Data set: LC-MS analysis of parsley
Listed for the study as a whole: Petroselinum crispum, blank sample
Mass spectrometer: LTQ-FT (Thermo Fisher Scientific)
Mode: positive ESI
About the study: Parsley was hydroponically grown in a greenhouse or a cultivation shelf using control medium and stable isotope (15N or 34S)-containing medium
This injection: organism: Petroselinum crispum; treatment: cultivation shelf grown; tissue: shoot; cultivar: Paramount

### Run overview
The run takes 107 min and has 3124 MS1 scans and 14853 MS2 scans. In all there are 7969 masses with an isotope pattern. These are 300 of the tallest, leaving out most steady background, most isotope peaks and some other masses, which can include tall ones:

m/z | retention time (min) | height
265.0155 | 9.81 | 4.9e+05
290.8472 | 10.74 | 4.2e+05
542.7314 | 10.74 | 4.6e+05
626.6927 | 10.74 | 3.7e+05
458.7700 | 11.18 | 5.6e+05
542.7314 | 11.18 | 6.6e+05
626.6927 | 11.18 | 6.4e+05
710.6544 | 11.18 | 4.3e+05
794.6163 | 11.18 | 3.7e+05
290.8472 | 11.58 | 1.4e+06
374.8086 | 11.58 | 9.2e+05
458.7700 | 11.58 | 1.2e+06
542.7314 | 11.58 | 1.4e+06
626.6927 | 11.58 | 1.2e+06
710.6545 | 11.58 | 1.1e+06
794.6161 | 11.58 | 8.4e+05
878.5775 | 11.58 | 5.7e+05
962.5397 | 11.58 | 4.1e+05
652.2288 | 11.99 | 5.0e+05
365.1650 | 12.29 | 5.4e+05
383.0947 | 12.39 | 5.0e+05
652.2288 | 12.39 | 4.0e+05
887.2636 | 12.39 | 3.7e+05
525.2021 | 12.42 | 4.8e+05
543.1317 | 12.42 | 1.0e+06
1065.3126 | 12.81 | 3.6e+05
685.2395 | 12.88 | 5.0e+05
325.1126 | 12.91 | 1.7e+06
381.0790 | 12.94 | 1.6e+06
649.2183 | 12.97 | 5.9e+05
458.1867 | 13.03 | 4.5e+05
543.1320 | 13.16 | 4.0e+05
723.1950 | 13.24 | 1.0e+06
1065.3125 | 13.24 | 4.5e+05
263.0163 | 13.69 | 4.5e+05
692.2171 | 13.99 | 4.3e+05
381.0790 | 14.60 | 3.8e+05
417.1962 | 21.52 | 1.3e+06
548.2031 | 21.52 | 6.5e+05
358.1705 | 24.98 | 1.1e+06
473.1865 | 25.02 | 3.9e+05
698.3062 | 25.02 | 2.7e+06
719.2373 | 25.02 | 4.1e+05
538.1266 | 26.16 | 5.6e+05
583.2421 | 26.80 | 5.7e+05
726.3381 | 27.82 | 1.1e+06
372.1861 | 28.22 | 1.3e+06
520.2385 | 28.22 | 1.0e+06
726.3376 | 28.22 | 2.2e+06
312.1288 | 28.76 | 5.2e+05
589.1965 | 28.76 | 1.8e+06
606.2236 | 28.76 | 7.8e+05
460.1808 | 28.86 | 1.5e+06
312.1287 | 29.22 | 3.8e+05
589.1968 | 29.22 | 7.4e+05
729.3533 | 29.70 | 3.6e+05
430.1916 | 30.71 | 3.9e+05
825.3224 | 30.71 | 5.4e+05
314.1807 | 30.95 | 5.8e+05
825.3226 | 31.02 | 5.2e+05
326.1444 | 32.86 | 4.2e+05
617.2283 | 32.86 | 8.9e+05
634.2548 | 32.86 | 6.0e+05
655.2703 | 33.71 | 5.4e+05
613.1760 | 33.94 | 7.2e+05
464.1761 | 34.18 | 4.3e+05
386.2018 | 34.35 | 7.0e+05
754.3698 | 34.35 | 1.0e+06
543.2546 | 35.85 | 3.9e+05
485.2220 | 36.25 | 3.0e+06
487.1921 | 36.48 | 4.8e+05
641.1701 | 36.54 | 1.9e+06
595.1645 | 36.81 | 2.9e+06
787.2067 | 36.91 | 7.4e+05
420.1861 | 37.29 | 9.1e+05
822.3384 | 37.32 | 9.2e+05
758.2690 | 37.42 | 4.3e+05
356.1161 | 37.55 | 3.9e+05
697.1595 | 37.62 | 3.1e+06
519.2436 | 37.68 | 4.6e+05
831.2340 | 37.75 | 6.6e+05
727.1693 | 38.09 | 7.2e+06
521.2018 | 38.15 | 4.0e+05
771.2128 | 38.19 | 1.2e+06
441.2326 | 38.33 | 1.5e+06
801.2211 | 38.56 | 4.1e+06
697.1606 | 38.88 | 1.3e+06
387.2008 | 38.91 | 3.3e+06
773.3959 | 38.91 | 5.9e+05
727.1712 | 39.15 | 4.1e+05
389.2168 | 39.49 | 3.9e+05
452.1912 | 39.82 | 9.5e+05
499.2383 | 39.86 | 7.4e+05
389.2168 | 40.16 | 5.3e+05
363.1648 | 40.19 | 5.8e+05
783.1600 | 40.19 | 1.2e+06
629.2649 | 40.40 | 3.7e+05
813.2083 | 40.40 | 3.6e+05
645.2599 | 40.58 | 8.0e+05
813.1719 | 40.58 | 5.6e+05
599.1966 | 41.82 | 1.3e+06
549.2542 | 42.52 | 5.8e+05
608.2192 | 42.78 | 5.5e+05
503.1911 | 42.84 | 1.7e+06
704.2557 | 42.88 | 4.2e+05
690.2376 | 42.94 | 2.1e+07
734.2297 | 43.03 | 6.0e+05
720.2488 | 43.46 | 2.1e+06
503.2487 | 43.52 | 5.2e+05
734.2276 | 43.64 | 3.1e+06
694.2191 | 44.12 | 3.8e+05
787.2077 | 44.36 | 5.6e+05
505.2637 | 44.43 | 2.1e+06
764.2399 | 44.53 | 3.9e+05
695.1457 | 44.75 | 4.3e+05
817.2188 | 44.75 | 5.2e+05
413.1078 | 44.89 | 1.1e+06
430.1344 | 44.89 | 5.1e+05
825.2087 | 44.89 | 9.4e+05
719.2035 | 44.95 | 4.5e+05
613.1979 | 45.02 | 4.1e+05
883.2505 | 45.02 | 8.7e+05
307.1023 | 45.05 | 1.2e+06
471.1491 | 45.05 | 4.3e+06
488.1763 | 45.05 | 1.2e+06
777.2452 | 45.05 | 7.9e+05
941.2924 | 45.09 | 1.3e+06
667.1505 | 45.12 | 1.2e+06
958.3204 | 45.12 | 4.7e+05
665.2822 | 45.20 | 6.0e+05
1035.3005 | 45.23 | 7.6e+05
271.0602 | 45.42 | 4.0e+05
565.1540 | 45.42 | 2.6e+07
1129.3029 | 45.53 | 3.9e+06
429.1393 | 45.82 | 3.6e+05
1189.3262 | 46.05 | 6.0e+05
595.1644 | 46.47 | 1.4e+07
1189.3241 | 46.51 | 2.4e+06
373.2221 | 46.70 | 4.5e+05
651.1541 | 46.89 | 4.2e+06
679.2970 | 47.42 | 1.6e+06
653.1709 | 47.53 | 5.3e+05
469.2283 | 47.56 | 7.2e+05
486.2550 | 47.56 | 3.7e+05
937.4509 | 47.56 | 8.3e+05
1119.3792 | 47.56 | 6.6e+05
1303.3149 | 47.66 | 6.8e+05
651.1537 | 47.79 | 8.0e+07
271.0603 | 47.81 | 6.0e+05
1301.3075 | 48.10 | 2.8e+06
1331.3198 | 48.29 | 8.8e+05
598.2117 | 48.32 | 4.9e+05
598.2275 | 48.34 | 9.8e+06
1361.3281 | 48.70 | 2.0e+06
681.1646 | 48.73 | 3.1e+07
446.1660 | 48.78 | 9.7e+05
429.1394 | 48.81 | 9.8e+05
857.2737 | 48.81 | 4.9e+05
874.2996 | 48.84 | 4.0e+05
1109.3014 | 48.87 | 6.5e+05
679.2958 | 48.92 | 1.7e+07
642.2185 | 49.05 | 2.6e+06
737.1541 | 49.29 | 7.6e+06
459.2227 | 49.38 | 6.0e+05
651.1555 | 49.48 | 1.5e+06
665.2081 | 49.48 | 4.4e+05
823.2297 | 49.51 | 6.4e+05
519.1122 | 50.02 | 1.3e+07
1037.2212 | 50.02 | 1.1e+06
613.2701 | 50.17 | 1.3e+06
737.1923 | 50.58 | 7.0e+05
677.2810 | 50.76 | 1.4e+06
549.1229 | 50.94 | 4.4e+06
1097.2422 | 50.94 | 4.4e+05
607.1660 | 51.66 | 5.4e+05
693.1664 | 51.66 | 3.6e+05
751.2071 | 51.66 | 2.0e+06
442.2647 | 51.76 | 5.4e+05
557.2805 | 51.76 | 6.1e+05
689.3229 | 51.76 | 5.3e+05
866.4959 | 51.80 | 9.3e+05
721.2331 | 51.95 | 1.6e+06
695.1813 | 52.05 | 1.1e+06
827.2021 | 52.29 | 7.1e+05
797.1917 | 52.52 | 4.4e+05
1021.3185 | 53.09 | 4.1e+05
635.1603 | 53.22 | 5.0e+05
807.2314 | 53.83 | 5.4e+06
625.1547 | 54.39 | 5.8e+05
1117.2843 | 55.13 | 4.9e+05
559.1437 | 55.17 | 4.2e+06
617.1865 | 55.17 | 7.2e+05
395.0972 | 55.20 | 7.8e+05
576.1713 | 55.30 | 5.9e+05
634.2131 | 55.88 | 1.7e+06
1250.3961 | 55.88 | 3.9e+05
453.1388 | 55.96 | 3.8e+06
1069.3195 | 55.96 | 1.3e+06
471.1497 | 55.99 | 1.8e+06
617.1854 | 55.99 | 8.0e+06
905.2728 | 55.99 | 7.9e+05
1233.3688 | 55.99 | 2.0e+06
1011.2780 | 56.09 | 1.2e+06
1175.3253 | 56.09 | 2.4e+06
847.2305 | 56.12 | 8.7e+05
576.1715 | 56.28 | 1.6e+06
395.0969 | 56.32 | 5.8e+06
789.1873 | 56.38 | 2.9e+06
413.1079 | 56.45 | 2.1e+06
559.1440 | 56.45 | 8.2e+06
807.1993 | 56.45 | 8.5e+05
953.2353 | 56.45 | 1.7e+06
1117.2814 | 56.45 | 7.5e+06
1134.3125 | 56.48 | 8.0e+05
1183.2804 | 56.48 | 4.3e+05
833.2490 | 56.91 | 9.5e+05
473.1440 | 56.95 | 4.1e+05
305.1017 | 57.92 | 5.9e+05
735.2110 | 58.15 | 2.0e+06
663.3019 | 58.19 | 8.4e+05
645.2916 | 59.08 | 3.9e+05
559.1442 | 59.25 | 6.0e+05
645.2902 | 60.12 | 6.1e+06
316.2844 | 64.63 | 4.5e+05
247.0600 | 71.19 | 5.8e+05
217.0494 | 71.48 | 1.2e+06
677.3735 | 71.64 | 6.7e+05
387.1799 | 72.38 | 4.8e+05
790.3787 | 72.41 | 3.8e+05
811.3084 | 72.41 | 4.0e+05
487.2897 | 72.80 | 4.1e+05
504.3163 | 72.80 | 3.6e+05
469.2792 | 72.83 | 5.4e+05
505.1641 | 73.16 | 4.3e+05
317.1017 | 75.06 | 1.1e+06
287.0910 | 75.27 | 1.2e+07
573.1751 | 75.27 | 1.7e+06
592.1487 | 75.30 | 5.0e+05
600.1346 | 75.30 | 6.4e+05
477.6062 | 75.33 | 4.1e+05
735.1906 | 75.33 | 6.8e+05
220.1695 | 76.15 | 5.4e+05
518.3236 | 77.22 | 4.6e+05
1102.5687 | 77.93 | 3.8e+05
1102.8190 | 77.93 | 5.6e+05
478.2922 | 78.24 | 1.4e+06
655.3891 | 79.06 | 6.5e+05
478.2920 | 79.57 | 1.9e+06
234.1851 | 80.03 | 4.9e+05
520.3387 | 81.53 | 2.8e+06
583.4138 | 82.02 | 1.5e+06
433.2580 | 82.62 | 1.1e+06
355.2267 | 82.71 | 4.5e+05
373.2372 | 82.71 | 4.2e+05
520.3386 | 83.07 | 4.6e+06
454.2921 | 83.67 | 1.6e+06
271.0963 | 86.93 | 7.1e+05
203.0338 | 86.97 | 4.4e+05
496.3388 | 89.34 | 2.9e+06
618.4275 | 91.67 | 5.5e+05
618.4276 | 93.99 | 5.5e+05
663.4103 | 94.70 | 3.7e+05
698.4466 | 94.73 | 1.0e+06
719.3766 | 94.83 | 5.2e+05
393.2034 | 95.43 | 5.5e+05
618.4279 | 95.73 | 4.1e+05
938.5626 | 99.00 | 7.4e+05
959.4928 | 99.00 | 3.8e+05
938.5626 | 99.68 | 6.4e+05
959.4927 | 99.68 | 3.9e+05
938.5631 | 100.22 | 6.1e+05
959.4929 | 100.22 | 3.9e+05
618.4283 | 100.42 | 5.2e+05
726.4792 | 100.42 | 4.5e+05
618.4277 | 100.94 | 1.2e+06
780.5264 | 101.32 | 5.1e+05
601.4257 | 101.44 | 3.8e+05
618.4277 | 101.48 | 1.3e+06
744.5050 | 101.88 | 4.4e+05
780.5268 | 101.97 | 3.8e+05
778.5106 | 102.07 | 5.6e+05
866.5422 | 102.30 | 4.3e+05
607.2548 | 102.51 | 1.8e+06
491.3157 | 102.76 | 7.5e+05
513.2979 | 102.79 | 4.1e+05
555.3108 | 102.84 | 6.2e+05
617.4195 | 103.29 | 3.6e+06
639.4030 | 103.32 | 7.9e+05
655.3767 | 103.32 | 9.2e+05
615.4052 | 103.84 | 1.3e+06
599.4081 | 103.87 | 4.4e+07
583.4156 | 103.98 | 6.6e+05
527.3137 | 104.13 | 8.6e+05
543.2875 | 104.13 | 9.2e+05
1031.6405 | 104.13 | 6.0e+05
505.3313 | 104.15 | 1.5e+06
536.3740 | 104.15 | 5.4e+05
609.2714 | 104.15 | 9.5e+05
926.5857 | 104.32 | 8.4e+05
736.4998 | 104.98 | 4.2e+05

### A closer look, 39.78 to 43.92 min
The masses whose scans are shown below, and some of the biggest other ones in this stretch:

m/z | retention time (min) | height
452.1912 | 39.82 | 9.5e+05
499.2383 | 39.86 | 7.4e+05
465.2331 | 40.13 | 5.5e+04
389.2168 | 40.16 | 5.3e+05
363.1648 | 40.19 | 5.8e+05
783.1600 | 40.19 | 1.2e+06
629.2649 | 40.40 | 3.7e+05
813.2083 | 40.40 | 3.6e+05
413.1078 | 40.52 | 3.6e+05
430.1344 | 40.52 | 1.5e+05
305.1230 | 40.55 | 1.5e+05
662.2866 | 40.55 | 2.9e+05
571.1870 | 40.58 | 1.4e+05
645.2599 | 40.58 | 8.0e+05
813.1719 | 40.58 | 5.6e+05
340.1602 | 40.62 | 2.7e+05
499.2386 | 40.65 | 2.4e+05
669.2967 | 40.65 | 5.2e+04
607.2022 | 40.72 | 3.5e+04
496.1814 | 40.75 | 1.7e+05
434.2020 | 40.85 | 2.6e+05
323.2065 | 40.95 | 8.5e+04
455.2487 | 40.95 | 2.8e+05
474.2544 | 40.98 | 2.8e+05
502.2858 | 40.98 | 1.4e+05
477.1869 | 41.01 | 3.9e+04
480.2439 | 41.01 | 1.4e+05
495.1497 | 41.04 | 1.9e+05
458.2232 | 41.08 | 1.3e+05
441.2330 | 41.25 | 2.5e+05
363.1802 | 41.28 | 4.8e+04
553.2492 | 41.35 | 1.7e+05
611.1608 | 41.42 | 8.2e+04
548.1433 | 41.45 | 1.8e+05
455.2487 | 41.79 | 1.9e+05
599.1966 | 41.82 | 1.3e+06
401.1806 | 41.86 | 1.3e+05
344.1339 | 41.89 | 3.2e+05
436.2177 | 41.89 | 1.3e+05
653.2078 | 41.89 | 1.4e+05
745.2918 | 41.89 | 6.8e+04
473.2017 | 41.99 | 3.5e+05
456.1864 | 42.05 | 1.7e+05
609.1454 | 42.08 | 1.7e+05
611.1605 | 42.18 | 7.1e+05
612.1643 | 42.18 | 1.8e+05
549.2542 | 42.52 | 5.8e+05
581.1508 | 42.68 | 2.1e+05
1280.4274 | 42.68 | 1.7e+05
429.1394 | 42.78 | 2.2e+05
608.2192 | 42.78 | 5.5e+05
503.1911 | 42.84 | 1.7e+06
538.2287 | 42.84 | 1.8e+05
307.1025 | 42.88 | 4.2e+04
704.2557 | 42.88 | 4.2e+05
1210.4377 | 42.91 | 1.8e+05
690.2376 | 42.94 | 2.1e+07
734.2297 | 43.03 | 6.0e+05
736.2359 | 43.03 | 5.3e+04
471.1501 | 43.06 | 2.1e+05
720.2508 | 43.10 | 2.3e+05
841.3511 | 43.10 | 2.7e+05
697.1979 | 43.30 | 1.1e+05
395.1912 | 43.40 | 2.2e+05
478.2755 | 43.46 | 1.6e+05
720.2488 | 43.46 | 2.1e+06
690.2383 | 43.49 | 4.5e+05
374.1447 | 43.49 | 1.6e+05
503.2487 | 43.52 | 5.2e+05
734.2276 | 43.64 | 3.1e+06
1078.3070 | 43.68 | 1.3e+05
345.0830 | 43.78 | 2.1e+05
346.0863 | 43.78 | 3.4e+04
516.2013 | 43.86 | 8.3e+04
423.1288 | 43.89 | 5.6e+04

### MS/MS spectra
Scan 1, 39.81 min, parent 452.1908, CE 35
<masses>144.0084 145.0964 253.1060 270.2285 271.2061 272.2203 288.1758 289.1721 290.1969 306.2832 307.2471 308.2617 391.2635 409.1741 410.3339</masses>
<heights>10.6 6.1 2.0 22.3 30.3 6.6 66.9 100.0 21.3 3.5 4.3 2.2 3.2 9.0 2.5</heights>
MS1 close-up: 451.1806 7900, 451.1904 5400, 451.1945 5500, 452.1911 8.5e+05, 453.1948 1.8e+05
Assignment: Not annotated.

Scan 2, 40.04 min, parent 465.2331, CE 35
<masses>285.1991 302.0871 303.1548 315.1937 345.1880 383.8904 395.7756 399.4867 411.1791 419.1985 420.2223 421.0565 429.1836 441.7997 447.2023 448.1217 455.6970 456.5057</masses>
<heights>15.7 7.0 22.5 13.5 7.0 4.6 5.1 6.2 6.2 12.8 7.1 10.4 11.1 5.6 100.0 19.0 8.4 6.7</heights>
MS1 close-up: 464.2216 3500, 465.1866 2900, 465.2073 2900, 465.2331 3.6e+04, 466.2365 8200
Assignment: Tentative formulas, best first: C19H34FN4O8+ 0.11.

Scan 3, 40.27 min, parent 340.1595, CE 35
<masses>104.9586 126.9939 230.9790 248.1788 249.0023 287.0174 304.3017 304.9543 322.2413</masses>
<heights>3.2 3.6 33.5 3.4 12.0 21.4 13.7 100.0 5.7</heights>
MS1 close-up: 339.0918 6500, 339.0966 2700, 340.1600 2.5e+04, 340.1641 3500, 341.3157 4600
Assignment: Tentative composition C18H22N5S+. Much of the strong signal is not assigned to this ion.

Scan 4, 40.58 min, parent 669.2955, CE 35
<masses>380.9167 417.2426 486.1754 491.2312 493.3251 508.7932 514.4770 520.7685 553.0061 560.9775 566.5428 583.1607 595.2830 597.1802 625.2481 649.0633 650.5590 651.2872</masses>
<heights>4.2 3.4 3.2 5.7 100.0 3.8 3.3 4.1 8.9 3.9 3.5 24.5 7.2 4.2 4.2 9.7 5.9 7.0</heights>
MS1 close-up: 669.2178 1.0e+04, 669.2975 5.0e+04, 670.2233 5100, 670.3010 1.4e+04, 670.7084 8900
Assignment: Tentative formulas, best first: C28H46N4NaO13+ 0.12.

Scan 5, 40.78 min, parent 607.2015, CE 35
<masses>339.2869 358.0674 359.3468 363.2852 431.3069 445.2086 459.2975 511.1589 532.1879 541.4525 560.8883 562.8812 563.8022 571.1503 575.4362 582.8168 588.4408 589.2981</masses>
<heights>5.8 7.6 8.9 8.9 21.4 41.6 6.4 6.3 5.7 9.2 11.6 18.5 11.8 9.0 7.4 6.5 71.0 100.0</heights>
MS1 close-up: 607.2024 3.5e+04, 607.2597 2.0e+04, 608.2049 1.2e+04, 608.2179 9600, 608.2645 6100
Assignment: Tentative composition C29H35O14+. Much of the strong signal is not assigned to this ion.

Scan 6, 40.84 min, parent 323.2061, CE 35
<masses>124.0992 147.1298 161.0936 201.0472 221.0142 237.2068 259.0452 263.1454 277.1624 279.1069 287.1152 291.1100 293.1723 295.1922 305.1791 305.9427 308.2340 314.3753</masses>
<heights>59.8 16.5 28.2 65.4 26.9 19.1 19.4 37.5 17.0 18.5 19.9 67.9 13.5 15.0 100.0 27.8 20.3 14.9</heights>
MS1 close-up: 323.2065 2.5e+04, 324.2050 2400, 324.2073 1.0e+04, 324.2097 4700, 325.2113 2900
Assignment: Losses from the precursor: C3H2O3 to 237.2068.

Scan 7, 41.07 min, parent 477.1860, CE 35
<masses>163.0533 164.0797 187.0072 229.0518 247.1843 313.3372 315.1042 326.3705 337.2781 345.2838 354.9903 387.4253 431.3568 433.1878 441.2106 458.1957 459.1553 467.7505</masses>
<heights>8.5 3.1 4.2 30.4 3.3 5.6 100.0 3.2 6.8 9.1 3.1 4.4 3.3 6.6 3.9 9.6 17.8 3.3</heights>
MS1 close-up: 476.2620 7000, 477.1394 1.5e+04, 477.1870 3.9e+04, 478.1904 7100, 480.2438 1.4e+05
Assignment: No confident match or formula.

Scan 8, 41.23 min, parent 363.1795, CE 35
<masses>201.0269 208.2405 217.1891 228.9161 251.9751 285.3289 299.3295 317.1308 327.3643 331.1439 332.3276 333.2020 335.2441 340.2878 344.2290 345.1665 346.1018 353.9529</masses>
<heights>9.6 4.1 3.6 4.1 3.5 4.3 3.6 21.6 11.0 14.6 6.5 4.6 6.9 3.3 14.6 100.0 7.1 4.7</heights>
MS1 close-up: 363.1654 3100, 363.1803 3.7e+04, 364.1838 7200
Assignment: Tentative composition C20H27O6+.

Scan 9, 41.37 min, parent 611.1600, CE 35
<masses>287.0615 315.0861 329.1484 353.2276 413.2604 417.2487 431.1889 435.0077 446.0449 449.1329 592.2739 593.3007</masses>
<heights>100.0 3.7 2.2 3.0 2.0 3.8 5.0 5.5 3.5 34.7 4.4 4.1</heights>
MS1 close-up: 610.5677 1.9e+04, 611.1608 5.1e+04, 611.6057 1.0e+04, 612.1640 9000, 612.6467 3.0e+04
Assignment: Tentative composition C27H31O16+. Confidence 0.89. Likely class: Flavonoids.
Peak assignments:
  287.0615 C8H15O11+
Chance of each structure for C27H30O16 [M+H]+:
  Cyanidin-3,5-di-O-glucoside, [O-]c1cc(-c2[o+]c3cc(O)cc(OC4OC(CO)C(O)C(O)C4O)c3cc2OC2OC(CO)C(O)C(O)C2O)ccc1O, p=0.09
  Cyanidin-3-O-sophoroside, [O-]c1cc(-c2[o+]c3cc(O)cc(O)c3cc2OC2OC(CO)C(O)C(O)C2OC2OC(CO)C(O)C(O)C2O)ccc1O, p=0.04
  something else, p=0.87

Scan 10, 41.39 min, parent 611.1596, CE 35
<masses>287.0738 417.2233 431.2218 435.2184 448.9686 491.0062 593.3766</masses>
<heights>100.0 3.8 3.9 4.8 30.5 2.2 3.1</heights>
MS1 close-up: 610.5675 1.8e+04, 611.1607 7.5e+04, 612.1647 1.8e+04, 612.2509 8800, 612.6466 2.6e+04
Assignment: Tentative composition C27H31O16+. This scan alone may not settle the call.

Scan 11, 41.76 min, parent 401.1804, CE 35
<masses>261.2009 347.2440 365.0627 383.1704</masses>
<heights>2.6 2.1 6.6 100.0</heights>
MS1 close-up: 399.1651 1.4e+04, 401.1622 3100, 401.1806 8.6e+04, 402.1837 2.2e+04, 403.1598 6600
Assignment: Losses from the precursor: H2O to 383.1704. Tentative formulas, best first: C19H29O9+ 0.93. Top candidate: [M+H]+ of C19H28O9.

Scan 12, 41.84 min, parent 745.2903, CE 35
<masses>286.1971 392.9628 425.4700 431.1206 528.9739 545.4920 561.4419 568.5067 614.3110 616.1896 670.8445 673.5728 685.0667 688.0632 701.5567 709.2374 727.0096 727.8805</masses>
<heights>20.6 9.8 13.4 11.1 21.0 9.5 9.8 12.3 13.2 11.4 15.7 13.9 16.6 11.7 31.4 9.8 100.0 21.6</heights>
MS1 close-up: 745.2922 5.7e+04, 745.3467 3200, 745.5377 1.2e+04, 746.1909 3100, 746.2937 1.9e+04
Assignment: Tentative composition C34H49O18+. Much of the strong signal is not assigned to this ion.

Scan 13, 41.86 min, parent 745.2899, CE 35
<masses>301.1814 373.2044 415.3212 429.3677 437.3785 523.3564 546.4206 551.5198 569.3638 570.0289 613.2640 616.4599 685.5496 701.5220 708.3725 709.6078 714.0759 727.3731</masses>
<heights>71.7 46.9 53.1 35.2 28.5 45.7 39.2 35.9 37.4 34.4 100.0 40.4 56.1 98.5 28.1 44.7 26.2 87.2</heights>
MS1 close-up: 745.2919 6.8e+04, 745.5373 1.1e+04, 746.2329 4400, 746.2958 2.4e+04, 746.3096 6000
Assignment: Tentative composition C34H49O18+. Much of the strong signal is not assigned to this ion.

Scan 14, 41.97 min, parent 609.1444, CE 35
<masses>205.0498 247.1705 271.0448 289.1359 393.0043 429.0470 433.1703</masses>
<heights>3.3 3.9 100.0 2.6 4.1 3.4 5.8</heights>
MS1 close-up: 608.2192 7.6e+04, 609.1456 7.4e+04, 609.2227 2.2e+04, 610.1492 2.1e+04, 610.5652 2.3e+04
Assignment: Tentative composition C27H29O16+. Confidence 0.59.
Peak assignments:
  271.0448 C11H11O8+

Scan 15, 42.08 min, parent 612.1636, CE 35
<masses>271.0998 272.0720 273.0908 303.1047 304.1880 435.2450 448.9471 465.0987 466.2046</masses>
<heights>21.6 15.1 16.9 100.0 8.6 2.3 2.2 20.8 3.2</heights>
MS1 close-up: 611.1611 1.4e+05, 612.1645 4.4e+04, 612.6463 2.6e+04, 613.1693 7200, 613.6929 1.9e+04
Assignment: Tentative composition C27H31O16+. The selected precursor is its M+1 isotope peak.

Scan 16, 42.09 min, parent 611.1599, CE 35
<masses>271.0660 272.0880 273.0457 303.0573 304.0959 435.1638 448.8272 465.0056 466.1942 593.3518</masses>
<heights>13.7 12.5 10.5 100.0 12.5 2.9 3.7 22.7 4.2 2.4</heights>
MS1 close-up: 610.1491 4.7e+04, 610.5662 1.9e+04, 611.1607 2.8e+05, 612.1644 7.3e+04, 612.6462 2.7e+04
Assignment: Tentative composition C27H31O16+. This scan alone may not settle the call. Confidence 0.81.
Peak assignments:
  271.0660 C8H15O10+
  272.0880 C12H16O7+•
  273.0457 C7H13O11+
  303.0573 C8H15O12+

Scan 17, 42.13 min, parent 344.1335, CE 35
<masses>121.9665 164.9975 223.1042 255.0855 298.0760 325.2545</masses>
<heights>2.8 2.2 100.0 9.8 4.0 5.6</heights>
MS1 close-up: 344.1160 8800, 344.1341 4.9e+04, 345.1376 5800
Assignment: Tentative formulas, best first: C15H22NO8+ 0.50.

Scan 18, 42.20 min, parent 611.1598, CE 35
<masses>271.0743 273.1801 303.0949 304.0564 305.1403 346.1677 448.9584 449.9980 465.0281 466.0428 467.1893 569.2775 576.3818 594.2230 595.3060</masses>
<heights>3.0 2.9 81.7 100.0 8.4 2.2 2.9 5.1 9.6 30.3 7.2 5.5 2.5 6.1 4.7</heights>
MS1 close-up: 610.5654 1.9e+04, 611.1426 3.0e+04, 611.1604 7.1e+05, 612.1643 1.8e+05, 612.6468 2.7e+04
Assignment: Tentative composition C27H31O16+. This scan alone may not settle the call.

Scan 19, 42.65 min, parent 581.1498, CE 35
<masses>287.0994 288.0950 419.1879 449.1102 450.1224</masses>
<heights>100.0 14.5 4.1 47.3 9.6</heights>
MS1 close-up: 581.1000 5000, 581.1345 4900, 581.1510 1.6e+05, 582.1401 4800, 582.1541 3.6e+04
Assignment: Tentative formulas, best first: C18H35N2O15P2+ 0.08.

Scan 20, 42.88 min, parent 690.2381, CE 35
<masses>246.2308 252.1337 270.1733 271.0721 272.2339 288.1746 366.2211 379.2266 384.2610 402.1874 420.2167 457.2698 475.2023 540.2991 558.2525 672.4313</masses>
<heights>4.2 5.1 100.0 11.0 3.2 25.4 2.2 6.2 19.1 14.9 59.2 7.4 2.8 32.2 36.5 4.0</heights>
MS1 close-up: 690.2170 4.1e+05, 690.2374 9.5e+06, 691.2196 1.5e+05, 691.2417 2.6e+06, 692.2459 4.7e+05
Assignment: Tentative formulas, best first: C25H46N3O15P2+ 0.38.

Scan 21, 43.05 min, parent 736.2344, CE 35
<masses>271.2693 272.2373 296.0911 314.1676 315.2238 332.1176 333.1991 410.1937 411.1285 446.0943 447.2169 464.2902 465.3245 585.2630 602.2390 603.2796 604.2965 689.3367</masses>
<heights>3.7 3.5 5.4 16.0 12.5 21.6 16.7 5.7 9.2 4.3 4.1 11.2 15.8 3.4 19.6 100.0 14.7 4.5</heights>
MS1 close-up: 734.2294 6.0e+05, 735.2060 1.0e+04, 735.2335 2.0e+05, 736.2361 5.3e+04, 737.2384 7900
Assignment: Not annotated.

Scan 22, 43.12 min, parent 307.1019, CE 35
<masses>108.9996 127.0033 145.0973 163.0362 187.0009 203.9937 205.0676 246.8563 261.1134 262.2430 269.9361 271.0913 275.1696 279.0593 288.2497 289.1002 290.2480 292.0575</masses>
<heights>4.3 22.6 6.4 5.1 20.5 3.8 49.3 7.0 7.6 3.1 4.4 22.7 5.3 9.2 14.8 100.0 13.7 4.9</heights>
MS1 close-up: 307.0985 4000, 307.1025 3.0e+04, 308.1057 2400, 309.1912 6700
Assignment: Low-mass fragments fit 145.0973 C6H13N2O2+, 127.0033 C5H3O4+.

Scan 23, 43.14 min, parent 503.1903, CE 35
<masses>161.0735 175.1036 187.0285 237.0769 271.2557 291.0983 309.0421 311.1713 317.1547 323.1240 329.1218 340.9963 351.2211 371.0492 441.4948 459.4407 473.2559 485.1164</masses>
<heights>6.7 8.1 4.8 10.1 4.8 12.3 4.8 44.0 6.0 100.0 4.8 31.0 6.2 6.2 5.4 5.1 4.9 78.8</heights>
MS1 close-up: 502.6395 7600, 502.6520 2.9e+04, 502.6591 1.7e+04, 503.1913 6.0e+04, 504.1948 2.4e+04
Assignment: Tentative composition C26H31O10+. Much of the strong signal is not assigned to this ion. The spectrum may be mixed.

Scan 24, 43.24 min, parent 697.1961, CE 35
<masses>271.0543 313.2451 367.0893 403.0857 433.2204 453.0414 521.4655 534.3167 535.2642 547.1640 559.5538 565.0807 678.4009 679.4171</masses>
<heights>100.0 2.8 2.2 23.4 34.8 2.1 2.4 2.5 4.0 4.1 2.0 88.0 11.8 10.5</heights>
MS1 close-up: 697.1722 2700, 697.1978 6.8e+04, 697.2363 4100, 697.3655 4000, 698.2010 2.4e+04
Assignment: Tentative composition C31H37O18+. Confidence 0.58.
Peak assignments:
  403.0857 C16H19O12+
  433.2204 C24H33O7+
  547.1640 C23H31O15+ loss of C8H6O3
  565.0807 C24H21O16+ loss of C7H16O2

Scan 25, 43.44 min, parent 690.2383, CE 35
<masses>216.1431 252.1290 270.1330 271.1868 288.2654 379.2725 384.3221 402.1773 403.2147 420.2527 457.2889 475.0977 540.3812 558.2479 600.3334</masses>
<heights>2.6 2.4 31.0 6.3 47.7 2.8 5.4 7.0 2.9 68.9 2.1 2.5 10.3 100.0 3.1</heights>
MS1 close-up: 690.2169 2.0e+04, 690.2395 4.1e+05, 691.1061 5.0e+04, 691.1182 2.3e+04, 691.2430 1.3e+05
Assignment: [M+Na]+ of C33H41N5O6S2; best candidate, uncertain: Kynostatin-272, CSCC(NC(=O)COc1cccc2cnccc12)C(=O)NC(Cc1ccccc1)C(O)C(=O)N1CSCC1C(=O)NC(C)(C)C. Confidence 0.58.

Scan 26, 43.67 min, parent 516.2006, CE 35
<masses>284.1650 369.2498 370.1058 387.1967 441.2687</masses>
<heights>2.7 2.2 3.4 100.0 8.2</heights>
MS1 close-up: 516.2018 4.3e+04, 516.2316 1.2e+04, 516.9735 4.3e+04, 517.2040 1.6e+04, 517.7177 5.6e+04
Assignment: Tentative formulas, best first: C30H30NO7+ 0.43; C25H35NNaO7S+ 0.14. The spectrum may be mixed.

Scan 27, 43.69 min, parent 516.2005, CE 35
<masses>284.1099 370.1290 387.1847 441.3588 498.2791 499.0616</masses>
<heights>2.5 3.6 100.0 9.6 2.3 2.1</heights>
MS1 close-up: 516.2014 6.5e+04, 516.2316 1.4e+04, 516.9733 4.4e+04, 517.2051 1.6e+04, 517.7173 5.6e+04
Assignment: Tentative formulas, best first: C22H34N3O9S+ 0.12. The spectrum may be mixed.

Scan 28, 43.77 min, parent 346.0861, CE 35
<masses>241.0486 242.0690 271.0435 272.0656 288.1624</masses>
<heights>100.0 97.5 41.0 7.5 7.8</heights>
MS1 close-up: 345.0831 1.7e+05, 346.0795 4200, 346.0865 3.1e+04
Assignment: Tentative formulas, best first: C16H16N3O4S+ 0.43.

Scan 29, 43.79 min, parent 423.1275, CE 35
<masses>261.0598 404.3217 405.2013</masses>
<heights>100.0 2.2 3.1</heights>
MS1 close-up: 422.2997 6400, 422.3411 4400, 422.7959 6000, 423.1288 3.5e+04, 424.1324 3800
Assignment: Tentative formulas, best first: C20H23O10+ 0.56. Top candidate: [M+H]+ of C20H22O10.

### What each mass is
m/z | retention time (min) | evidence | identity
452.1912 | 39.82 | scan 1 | unknown
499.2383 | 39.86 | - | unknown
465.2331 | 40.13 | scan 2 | unknown
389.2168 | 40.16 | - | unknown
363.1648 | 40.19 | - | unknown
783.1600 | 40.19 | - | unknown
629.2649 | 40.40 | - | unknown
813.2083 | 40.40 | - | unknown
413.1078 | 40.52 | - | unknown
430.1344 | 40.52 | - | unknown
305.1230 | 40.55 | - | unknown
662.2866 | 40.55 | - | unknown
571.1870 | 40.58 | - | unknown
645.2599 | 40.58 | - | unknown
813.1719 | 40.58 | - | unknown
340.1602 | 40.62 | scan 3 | tentatively C18H22N5S+ (the spectrum may be mixed)
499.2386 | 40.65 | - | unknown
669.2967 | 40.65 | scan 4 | unknown
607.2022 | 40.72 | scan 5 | tentatively C29H35O14+ (the spectrum may be mixed)
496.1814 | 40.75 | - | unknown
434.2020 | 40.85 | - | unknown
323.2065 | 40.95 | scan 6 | unknown
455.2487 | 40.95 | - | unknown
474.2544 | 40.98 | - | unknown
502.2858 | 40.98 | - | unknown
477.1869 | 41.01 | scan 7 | unknown
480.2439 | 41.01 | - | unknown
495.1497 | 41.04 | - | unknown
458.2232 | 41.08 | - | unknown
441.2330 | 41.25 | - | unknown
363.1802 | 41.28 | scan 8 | tentatively C20H27O6+
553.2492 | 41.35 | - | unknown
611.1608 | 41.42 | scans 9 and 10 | tentatively C27H31O16+
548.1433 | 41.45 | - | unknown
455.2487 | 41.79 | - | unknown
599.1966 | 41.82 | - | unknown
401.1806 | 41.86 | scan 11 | unknown
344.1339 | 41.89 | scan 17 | unknown
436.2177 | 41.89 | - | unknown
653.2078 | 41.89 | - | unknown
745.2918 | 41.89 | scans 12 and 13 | tentatively C34H49O18+ (the spectrum may be mixed)
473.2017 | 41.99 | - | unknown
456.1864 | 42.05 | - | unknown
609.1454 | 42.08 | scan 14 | tentatively C27H29O16+
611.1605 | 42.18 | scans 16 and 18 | tentatively C27H31O16+
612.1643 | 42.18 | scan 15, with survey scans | probably an isotope peak of 611.1605
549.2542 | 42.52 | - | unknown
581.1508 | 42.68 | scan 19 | unknown
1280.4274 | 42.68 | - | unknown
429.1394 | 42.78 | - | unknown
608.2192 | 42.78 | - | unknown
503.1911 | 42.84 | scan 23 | tentatively C26H31O10+ (the spectrum may be mixed)
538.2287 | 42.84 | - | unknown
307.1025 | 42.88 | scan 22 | unknown
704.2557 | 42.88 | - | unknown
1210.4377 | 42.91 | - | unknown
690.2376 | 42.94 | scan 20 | unknown
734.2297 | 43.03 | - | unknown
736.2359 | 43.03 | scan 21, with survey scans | probably an isotope peak of 734.2297
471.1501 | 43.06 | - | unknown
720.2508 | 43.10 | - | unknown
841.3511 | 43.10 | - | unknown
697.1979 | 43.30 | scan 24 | tentatively C31H37O18+
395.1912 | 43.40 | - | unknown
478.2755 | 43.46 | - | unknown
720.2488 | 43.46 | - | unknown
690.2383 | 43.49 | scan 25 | tentatively Kynostatin-272, C33H41N5O6S2 [M+Na]+
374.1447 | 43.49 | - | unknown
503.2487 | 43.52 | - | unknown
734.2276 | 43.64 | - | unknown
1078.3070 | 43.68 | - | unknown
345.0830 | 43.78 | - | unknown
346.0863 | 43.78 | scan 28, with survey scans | probably an isotope peak of 345.0830
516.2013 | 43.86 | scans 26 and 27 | unknown
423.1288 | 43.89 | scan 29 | unknown